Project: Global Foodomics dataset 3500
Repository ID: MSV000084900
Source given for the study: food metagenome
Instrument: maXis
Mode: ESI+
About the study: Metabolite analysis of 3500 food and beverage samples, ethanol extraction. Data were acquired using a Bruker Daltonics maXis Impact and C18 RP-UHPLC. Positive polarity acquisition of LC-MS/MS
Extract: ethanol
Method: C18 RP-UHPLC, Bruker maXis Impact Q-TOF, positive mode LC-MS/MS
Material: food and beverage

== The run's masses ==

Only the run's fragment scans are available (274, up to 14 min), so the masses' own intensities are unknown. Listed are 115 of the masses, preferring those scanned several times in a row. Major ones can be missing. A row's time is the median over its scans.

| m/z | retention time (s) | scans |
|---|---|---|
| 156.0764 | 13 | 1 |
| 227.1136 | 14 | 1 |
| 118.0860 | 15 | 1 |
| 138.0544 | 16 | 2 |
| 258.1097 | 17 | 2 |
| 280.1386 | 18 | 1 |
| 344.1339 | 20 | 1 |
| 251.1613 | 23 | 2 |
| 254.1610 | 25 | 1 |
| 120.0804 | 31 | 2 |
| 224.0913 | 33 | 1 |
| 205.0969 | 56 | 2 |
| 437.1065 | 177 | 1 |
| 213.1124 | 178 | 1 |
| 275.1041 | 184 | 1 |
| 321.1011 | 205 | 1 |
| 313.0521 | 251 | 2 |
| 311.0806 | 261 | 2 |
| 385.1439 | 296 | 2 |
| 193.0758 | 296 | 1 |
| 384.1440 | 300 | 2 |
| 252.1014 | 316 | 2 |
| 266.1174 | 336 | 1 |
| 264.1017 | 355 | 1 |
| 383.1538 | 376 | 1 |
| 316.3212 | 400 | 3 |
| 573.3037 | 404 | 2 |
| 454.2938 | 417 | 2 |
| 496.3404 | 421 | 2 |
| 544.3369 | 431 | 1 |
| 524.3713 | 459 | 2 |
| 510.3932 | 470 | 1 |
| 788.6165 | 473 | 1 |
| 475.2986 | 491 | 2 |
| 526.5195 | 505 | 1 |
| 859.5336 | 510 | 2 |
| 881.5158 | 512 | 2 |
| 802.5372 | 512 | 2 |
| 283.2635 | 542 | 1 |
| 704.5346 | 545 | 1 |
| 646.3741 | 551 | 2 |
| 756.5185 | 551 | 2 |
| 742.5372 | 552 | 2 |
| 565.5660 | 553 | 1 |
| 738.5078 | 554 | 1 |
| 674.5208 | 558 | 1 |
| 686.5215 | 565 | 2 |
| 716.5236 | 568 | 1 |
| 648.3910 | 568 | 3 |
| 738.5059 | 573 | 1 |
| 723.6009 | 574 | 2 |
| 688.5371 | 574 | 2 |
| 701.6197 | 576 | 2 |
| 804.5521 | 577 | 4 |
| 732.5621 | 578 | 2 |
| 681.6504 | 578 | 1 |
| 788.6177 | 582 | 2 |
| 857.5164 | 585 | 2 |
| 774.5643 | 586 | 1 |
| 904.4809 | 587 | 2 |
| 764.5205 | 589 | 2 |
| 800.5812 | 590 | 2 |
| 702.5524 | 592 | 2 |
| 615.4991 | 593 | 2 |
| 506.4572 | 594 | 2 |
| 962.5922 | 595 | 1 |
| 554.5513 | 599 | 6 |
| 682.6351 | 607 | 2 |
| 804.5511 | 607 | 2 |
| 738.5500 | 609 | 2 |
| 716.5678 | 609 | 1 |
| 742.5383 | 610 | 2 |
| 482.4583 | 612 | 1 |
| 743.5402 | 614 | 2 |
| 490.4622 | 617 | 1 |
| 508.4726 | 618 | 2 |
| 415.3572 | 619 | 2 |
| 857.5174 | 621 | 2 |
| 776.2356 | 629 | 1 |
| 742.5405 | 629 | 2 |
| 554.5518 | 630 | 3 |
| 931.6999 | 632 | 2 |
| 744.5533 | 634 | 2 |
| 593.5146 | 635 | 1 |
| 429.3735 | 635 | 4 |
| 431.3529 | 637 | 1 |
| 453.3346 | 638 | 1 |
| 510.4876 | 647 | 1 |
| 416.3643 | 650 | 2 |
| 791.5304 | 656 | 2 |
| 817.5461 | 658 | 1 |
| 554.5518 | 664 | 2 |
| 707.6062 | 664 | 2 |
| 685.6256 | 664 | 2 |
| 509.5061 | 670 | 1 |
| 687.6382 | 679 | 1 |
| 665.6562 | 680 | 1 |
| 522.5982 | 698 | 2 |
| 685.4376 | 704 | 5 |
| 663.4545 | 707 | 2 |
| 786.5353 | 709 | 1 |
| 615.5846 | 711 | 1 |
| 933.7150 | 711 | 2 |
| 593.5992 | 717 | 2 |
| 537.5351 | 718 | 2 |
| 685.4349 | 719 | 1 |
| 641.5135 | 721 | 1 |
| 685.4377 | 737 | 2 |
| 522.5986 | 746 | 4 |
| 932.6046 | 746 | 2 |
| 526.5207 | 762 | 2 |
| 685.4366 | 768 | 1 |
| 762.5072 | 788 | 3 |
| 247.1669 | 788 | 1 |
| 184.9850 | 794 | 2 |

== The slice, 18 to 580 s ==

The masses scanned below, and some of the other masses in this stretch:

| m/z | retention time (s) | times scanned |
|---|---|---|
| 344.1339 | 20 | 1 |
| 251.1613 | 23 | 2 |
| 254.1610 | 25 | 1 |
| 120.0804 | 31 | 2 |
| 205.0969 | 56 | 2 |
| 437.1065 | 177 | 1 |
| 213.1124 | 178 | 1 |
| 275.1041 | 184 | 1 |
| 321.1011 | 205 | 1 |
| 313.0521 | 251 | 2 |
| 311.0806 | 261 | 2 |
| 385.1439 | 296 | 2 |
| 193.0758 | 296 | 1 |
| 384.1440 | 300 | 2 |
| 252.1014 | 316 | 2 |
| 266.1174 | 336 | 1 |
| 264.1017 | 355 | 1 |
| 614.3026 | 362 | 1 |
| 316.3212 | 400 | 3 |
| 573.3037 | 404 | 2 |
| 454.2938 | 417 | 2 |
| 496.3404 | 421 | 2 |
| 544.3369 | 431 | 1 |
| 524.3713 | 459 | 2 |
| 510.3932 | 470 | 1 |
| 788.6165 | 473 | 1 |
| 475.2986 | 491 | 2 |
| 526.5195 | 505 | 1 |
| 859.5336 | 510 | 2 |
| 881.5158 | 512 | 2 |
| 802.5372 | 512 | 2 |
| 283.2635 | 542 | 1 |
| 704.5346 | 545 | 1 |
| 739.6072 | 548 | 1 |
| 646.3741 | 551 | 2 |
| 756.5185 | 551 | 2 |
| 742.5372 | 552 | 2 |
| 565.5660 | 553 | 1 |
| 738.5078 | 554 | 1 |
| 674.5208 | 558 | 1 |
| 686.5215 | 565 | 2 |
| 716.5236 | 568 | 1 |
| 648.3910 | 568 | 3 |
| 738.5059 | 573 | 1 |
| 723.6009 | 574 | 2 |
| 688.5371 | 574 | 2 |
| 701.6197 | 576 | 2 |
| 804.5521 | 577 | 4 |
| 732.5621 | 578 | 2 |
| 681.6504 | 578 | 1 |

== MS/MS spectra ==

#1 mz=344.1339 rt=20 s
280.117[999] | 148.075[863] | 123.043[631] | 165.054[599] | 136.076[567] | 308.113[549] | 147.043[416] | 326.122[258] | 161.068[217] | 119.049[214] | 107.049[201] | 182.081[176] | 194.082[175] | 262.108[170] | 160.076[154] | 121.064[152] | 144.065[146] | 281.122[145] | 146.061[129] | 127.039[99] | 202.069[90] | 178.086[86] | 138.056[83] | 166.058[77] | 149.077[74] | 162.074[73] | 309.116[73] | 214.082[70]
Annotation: The ion is C15H22NO8+. Estimated probability 1.00.
Peak formulas, by exact mass: 107.049 C7H7O+ | 119.049 C8H7O+ | 121.064 C8H9O+ | 123.043 C7H7O2+ | 127.039 C6H7O3+ | 136.076 C8H10NO+ | 144.065 C6H10NO3+ | 146.061 C9H8NO+ | 147.043 C9H7O2+ | 148.075 C9H10NO+ | 160.076 C10H10NO+ | 165.054 C9H9O3+ | 178.086 C10H12NO2+ | 182.081 C9H12NO3+ | 194.082 C10H12NO3+ | 202.069 C8H12NO5+ | 262.108 C14H16NO4+ | 280.117 C14H18NO5+ loss of CH2O2 + H2O | 308.113 C15H18NO6+ loss of 2 H2O | 326.122 C15H20NO7+ loss of H2O

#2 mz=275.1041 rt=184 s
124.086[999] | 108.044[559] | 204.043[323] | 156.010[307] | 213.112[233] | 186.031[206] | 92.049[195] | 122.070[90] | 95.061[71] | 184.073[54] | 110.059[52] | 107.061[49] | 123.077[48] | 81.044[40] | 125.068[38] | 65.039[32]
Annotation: Ion formula probably C14H15N2O4+. A better scan would help confirm this. Some main peaks are unassigned, so the spectrum may be mixed.

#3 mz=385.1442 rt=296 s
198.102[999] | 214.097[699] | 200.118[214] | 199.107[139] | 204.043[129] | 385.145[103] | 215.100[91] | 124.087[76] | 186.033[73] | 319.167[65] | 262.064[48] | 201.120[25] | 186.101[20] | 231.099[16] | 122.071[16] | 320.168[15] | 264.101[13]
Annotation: Likely formula C18H20N6O2S ([M+H]+, ion C18H21N6O2S+). Estimated probability 0.97.
Peak formulas, by exact mass: 124.087 C6H10N3+ | 200.118 C12H14N3+ | 214.097 C12H12N3O+ | 262.064 C12H12N3O2S+ | 319.167 C18H19N6+ loss of H2O2S | 385.145 precursor
Candidates for C18H20N6O2S [M+H]+, with the chance of each: Cc1cc(C)nc(Nc2ccc(S(=O)(=O)Nc3nc(C)cc(C)n3)cc2)n1 (in silico): 0.23 | none of these: 0.77

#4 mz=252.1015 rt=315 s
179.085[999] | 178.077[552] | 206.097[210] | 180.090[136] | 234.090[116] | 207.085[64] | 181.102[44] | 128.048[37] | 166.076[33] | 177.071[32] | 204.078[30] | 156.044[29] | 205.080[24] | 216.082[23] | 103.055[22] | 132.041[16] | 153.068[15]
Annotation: Likely formula C16H13NO2 ([M+H]+, ion C16H14NO2+). Estimated probability 0.85.
Peak formulas, by exact mass: 178.077 C14H10+• | 179.085 C14H11+ loss of C2H3NO2 | 206.097 C15H12N+ loss of CH2O2 | 234.090 C16H12NO+ loss of H2O

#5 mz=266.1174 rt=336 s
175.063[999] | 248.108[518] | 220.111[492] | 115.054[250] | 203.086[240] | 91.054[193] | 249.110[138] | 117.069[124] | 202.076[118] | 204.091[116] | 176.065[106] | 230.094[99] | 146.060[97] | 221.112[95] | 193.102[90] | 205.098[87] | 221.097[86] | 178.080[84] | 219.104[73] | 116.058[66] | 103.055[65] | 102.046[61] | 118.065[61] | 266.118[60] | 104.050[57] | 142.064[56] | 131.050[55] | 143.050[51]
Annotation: Likely formula C17H15NO2 ([M+H]+, ion C17H16NO2+). Estimated probability 0.95.
Peak formulas, by exact mass: 91.054 C7H7+ | 103.055 C8H7+ | 104.050 C7H6N+ | 115.054 C9H7+ | 117.069 C9H9+ | 118.065 C8H8N+ | 131.050 C9H7O+ | 142.064 C10H8N+ | 143.050 C10H7O+ | 146.060 C9H8NO+ | 175.063 C10H9NO2+• | 193.102 C15H13+ loss of C2H3NO2 | 202.076 C16H10+• | 203.086 C16H11+ loss of CH5NO2 | 220.111 C16H14N+ loss of CH2O2 | 248.108 C17H14NO+ loss of H2O | 266.118 precursor

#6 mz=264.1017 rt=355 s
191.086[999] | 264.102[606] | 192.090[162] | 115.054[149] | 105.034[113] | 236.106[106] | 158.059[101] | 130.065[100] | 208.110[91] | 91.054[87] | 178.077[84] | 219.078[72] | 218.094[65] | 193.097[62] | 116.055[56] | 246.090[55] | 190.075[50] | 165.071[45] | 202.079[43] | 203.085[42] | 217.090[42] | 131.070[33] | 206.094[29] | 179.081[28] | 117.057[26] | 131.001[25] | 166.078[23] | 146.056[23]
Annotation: Likely formula C17H13NO2 ([M+H]+, ion C17H14NO2+). Estimated probability 0.91.
Peak formulas, by exact mass: 91.054 C7H7+ | 105.034 C7H5O+ | 115.054 C9H7+ | 130.065 C9H8N+ | 158.059 C10H8NO+ | 191.086 C15H11+ loss of C2H3NO2 | 203.085 C16H11+ loss of CH3NO2 | 208.110 C15H14N+ loss of C2O2 | 236.106 C16H14NO+ loss of CO | 246.090 C17H12NO+ loss of H2O | 264.102 precursor
Candidates for C17H13NO2 [M+H]+, with the chance of each: 3-benzhydrylidenepyrrolidine-2,5-dione, O=C1CC(=C(c2ccccc2)c2ccccc2)C(=O)N1: 0.10 | 3,4-diphenyl-3H-pyridine-2,6-dione, O=C1C=C(c2ccccc2)C(c2ccccc2)C(=O)N1: 0.06 | none of these: 0.84

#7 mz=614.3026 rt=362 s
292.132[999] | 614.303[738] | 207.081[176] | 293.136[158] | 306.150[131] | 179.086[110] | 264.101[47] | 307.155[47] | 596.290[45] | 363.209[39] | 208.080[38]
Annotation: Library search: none. Ranked ion formulas (unconfirmed): C27H52NO10S2+, score 0.08; C30H48NO10S+, score 0.08.

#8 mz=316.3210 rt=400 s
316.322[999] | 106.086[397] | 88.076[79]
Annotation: The ion is C19H42NO2+. Estimated probability 1.00.

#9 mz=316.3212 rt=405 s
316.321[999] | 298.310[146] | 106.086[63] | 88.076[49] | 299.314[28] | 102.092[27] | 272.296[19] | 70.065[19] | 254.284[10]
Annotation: The ion is C19H42NO2+. Estimated probability 1.00.
Peak formulas, by exact mass: 254.284 C17H36N+ loss of C2H6O2 | 272.296 C17H38NO+ loss of C2H4O | 298.310 C19H40NO+ loss of H2O | 316.321 precursor

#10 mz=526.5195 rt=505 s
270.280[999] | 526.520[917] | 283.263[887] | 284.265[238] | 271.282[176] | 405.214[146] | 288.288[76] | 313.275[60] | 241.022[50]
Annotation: Ion formula probably C33H68NO3+. This spectrum alone may not be enough to confirm it. Estimated probability 0.73.
Peak formulas, by exact mass: 270.280 C17H36NO+ | 283.263 C18H35O2+ | 288.288 C17H38NO2+ | 313.275 C19H37O3+ | 526.520 precursor

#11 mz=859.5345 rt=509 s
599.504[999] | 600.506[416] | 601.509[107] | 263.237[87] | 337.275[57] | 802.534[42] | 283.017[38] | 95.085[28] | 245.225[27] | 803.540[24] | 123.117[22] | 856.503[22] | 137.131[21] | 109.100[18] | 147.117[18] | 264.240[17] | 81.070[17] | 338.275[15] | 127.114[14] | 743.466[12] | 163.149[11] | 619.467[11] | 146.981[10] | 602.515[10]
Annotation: A weak lead: PI 36:4, C45H79O13P, [M+H]+. Estimated probability 0.60.
Peak formulas, by exact mass: 263.237 C18H31O+ | 337.275 C21H37O3+ | 599.504 C39H67O4+

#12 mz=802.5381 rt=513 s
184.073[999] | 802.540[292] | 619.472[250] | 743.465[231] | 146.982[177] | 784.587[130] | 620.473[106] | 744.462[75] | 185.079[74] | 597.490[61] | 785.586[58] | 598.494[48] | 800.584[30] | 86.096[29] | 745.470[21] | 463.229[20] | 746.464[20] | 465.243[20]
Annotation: The ion is C44H78NNaO8P+. Estimated probability 0.94.
Peak formulas, by exact mass: 146.982 C2H5NaO4P+ | 185.079 C9H13O4+ | 743.465 C41H69NaO8P+ loss of C3H9N | 802.540 precursor

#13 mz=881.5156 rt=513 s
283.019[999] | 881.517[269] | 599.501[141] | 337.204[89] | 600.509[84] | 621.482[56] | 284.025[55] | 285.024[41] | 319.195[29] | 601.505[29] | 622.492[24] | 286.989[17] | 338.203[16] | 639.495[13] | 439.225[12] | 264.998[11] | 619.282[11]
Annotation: Elutes with scan 11, and the two masses fit one molecule, C45H79O13P, as [M+H]+ there and [M+Na]+ here. The ion is then C45H79NaO13P+.

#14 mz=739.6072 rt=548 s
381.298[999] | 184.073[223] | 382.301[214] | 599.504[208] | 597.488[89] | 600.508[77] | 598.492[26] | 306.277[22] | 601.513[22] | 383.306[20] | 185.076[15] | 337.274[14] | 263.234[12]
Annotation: The ion is C42H84NaO8+. Estimated probability 0.96.

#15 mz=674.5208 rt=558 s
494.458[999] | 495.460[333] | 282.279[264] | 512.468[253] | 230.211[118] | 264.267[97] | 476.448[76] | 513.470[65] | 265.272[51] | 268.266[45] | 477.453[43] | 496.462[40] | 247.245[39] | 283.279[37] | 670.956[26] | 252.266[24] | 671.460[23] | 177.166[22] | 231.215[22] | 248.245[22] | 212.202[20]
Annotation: Likely formula C37H71NO9 ([M+H]+, ion C37H72NO9+). Estimated probability 0.98.
Peak formulas, by exact mass: 230.211 C13H28NO2+ | 264.267 C18H34N+ | 282.279 C18H36NO+ | 476.448 C31H58NO2+ | 494.458 C31H60NO3+ | 512.468 C31H62NO4+

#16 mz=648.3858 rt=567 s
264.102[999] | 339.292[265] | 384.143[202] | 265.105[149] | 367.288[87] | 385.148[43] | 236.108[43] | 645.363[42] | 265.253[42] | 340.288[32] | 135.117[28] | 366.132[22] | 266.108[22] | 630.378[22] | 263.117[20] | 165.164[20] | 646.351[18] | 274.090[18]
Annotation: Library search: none. Ranked ion formulas (unconfirmed): C34H54N3O9+, score 0.14.

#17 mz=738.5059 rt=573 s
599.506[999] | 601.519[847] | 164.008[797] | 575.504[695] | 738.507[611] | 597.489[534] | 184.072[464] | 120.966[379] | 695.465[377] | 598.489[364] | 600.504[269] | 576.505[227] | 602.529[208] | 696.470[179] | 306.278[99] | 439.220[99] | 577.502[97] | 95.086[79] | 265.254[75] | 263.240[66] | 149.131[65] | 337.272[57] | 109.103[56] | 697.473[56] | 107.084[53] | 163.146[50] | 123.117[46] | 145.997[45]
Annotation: The ion is C39H74NNaO8P+. Estimated probability 0.96.
Peak formulas, by exact mass: 95.086 C7H11+ | 107.084 C8H11+ | 123.117 C9H15+ | 145.997 C2H6NNaO3P+ | 149.131 C11H17+ | 164.008 C2H8NNaO4P+ | 306.278 C20H36NO+ | 439.220 C21H37NaO6P+ | 575.504 C37H67O4+ | 598.489 C33H70NNaO4P+ | 602.529 C35H73NO4P+ | 695.465 C37H69NaO8P+ loss of C2H5N | 738.507 precursor

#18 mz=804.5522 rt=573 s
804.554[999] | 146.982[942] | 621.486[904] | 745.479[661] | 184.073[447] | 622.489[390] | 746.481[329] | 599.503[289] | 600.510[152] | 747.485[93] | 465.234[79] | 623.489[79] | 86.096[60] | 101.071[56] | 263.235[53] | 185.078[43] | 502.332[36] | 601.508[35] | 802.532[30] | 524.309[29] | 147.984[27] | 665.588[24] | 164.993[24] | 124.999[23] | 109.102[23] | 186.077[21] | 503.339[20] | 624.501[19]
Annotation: A weak lead: PC 36:4, C44H80NO8P, [M+Na]+. Estimated probability 0.61.
Peak formulas, by exact mass: 86.096 C5H12N+ | 146.982 C2H5NaO4P+ | 745.479 C41H71NaO8P+ loss of C3H9N | 804.554 precursor

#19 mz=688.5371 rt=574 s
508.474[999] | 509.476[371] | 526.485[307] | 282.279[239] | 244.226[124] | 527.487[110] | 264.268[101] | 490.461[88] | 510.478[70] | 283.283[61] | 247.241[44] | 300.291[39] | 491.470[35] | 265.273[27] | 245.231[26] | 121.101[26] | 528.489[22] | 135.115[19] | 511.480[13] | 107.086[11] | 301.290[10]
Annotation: A weak lead: HexCer 32:1;O3, C38H73NO9, [M+H]+. Estimated probability 0.55.
Peak formulas, by exact mass: 244.226 C14H30NO2+ | 247.241 C18H31+ | 264.268 C18H34N+ | 282.279 C18H36NO+ | 490.461 C32H60NO2+ | 508.474 C32H62NO3+ | 526.485 C32H64NO4+

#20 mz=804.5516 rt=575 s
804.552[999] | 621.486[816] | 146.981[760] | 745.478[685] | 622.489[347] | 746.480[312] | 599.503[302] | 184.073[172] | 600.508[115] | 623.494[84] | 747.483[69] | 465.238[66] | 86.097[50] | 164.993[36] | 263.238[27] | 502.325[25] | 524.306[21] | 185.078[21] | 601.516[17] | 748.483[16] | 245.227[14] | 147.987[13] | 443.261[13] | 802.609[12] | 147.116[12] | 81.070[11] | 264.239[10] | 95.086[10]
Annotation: A weak lead: PC 36:4, C44H80NO8P, [M+Na]+. Estimated probability 0.61.
Peak formulas, by exact mass: 86.097 C5H12N+ | 146.981 C2H5NaO4P+ | 164.993 C2H7NaO5P+ | 745.478 C41H71NaO8P+ loss of C3H9N | 804.552 precursor

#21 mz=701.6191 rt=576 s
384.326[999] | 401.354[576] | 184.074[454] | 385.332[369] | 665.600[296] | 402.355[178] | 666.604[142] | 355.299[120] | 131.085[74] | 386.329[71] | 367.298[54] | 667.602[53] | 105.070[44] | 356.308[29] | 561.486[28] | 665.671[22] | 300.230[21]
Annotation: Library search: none. Ranked ion formulas (unconfirmed): C44H81N2O4+, score 0.15. Neutral losses: 2 H2O to 665.600. Low-mass fragments fit 131.085 C10H11+.

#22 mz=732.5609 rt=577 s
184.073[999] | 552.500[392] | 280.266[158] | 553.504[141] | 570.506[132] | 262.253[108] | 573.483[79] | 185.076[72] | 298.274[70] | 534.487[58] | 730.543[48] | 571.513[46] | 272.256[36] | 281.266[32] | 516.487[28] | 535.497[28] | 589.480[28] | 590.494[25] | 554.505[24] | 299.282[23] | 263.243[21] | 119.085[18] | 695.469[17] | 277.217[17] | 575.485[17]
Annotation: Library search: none. Ranked ion formulas (unconfirmed): C40H78NO10+, score 0.54. Top candidate: [M+H]+ of C40H77NO10. Under C40H78NO10+: peaks explained: 573.483 C37H65O4+, 570.506 C34H68NO5+, 552.500 C34H66NO4+, 534.487 C34H64NO3+, 298.274 C18H36NO2+, 262.253 C18H32N+. Neutral losses: C6H10O5 to 570.506, C6H12O6 to 552.500.

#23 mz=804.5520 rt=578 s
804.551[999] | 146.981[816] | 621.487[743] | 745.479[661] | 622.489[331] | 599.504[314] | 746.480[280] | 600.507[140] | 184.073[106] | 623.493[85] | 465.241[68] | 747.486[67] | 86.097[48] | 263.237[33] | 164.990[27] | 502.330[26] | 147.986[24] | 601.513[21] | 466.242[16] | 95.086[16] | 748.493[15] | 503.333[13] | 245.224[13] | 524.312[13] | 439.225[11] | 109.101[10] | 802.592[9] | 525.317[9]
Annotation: A weak lead: PC 36:4, C44H80NO8P, [M+Na]+. Estimated probability 0.60.
Peak formulas, by exact mass: 86.097 C5H12N+ | 146.981 C2H5NaO4P+ | 465.241 C25H38O6P+ | 599.504 C39H67O4+ | 745.479 C41H71NaO8P+ loss of C3H9N | 804.551 precursor

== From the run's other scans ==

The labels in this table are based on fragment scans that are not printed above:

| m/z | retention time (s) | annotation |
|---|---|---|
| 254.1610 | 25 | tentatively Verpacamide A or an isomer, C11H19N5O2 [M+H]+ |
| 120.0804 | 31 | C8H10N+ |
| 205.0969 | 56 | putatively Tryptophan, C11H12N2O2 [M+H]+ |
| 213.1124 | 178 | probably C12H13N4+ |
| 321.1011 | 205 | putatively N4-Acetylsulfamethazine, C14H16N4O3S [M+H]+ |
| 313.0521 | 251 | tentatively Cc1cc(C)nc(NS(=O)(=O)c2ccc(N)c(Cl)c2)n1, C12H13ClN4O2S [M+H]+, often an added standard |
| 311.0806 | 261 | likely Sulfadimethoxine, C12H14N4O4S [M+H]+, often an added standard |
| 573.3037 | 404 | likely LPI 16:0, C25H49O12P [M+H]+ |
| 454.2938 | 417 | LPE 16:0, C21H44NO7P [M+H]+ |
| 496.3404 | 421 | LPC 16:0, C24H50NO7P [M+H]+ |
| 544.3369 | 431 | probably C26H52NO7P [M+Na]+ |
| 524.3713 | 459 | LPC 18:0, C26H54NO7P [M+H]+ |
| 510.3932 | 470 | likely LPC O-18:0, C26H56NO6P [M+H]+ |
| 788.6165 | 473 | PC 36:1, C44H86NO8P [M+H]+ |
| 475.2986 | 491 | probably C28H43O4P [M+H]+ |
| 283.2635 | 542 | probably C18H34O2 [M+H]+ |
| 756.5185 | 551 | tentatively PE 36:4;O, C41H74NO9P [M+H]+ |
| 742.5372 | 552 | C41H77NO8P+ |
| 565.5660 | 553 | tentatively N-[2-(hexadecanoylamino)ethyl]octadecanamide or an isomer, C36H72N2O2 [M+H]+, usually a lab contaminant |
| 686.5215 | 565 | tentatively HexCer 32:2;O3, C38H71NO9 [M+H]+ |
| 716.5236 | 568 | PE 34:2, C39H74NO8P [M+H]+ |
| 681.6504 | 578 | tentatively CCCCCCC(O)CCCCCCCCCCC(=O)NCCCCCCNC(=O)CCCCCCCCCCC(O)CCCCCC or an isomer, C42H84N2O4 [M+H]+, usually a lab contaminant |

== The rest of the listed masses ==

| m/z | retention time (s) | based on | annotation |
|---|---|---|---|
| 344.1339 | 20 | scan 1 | C15H22NO8+ |
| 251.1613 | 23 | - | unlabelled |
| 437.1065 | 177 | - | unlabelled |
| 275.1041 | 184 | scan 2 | tentatively C14H15N2O4+ (the spectrum may be mixed) |
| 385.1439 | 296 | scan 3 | probably C18H20N6O2S [M+H]+ |
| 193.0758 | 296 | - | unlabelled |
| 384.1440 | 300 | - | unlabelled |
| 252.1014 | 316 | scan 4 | probably C16H13NO2 [M+H]+ |
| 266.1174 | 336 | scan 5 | probably C17H15NO2 [M+H]+ |
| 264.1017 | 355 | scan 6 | probably C17H13NO2 [M+H]+ |
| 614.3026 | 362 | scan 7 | unlabelled |
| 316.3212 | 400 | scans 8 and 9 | C19H42NO2+ |
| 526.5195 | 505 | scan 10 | tentatively C33H68NO3+ |
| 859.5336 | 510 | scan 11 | tentatively PI 36:4, C45H79O13P [M+H]+ |
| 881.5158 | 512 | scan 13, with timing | probably [M+Na]+ of the molecule that gives 859.5336 (tentatively PI 36:4) |
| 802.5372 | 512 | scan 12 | C44H78NNaO8P+ |
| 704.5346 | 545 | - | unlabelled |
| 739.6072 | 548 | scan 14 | C42H84NaO8+ |
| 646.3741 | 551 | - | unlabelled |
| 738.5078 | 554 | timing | probably [M+H-H2O]+ of the molecule that gives 756.5185 (tentatively PE 36:4;O) |
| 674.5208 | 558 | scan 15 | probably C37H71NO9 [M+H]+ |
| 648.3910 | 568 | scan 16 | unlabelled |
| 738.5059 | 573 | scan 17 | C39H74NNaO8P+ |
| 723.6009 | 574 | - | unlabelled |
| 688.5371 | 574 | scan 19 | tentatively HexCer 32:1;O3, C38H73NO9 [M+H]+ |
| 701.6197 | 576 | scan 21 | unlabelled |
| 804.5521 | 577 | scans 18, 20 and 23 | tentatively PC 36:4, C44H80NO8P [M+Na]+ |
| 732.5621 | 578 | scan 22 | unlabelled |

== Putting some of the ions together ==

- At 510 s, 2 masses probably come from one molecule, tentatively PI 36:4 (C45H79O13P): 859.5336 [M+H]+ and 881.5158 [M+Na]+.
- At 551 s, 2 masses probably come from one molecule, tentatively PE 36:4;O (C41H74NO9P): 756.5185 [M+H]+ and 738.5078 [M+H-H2O]+.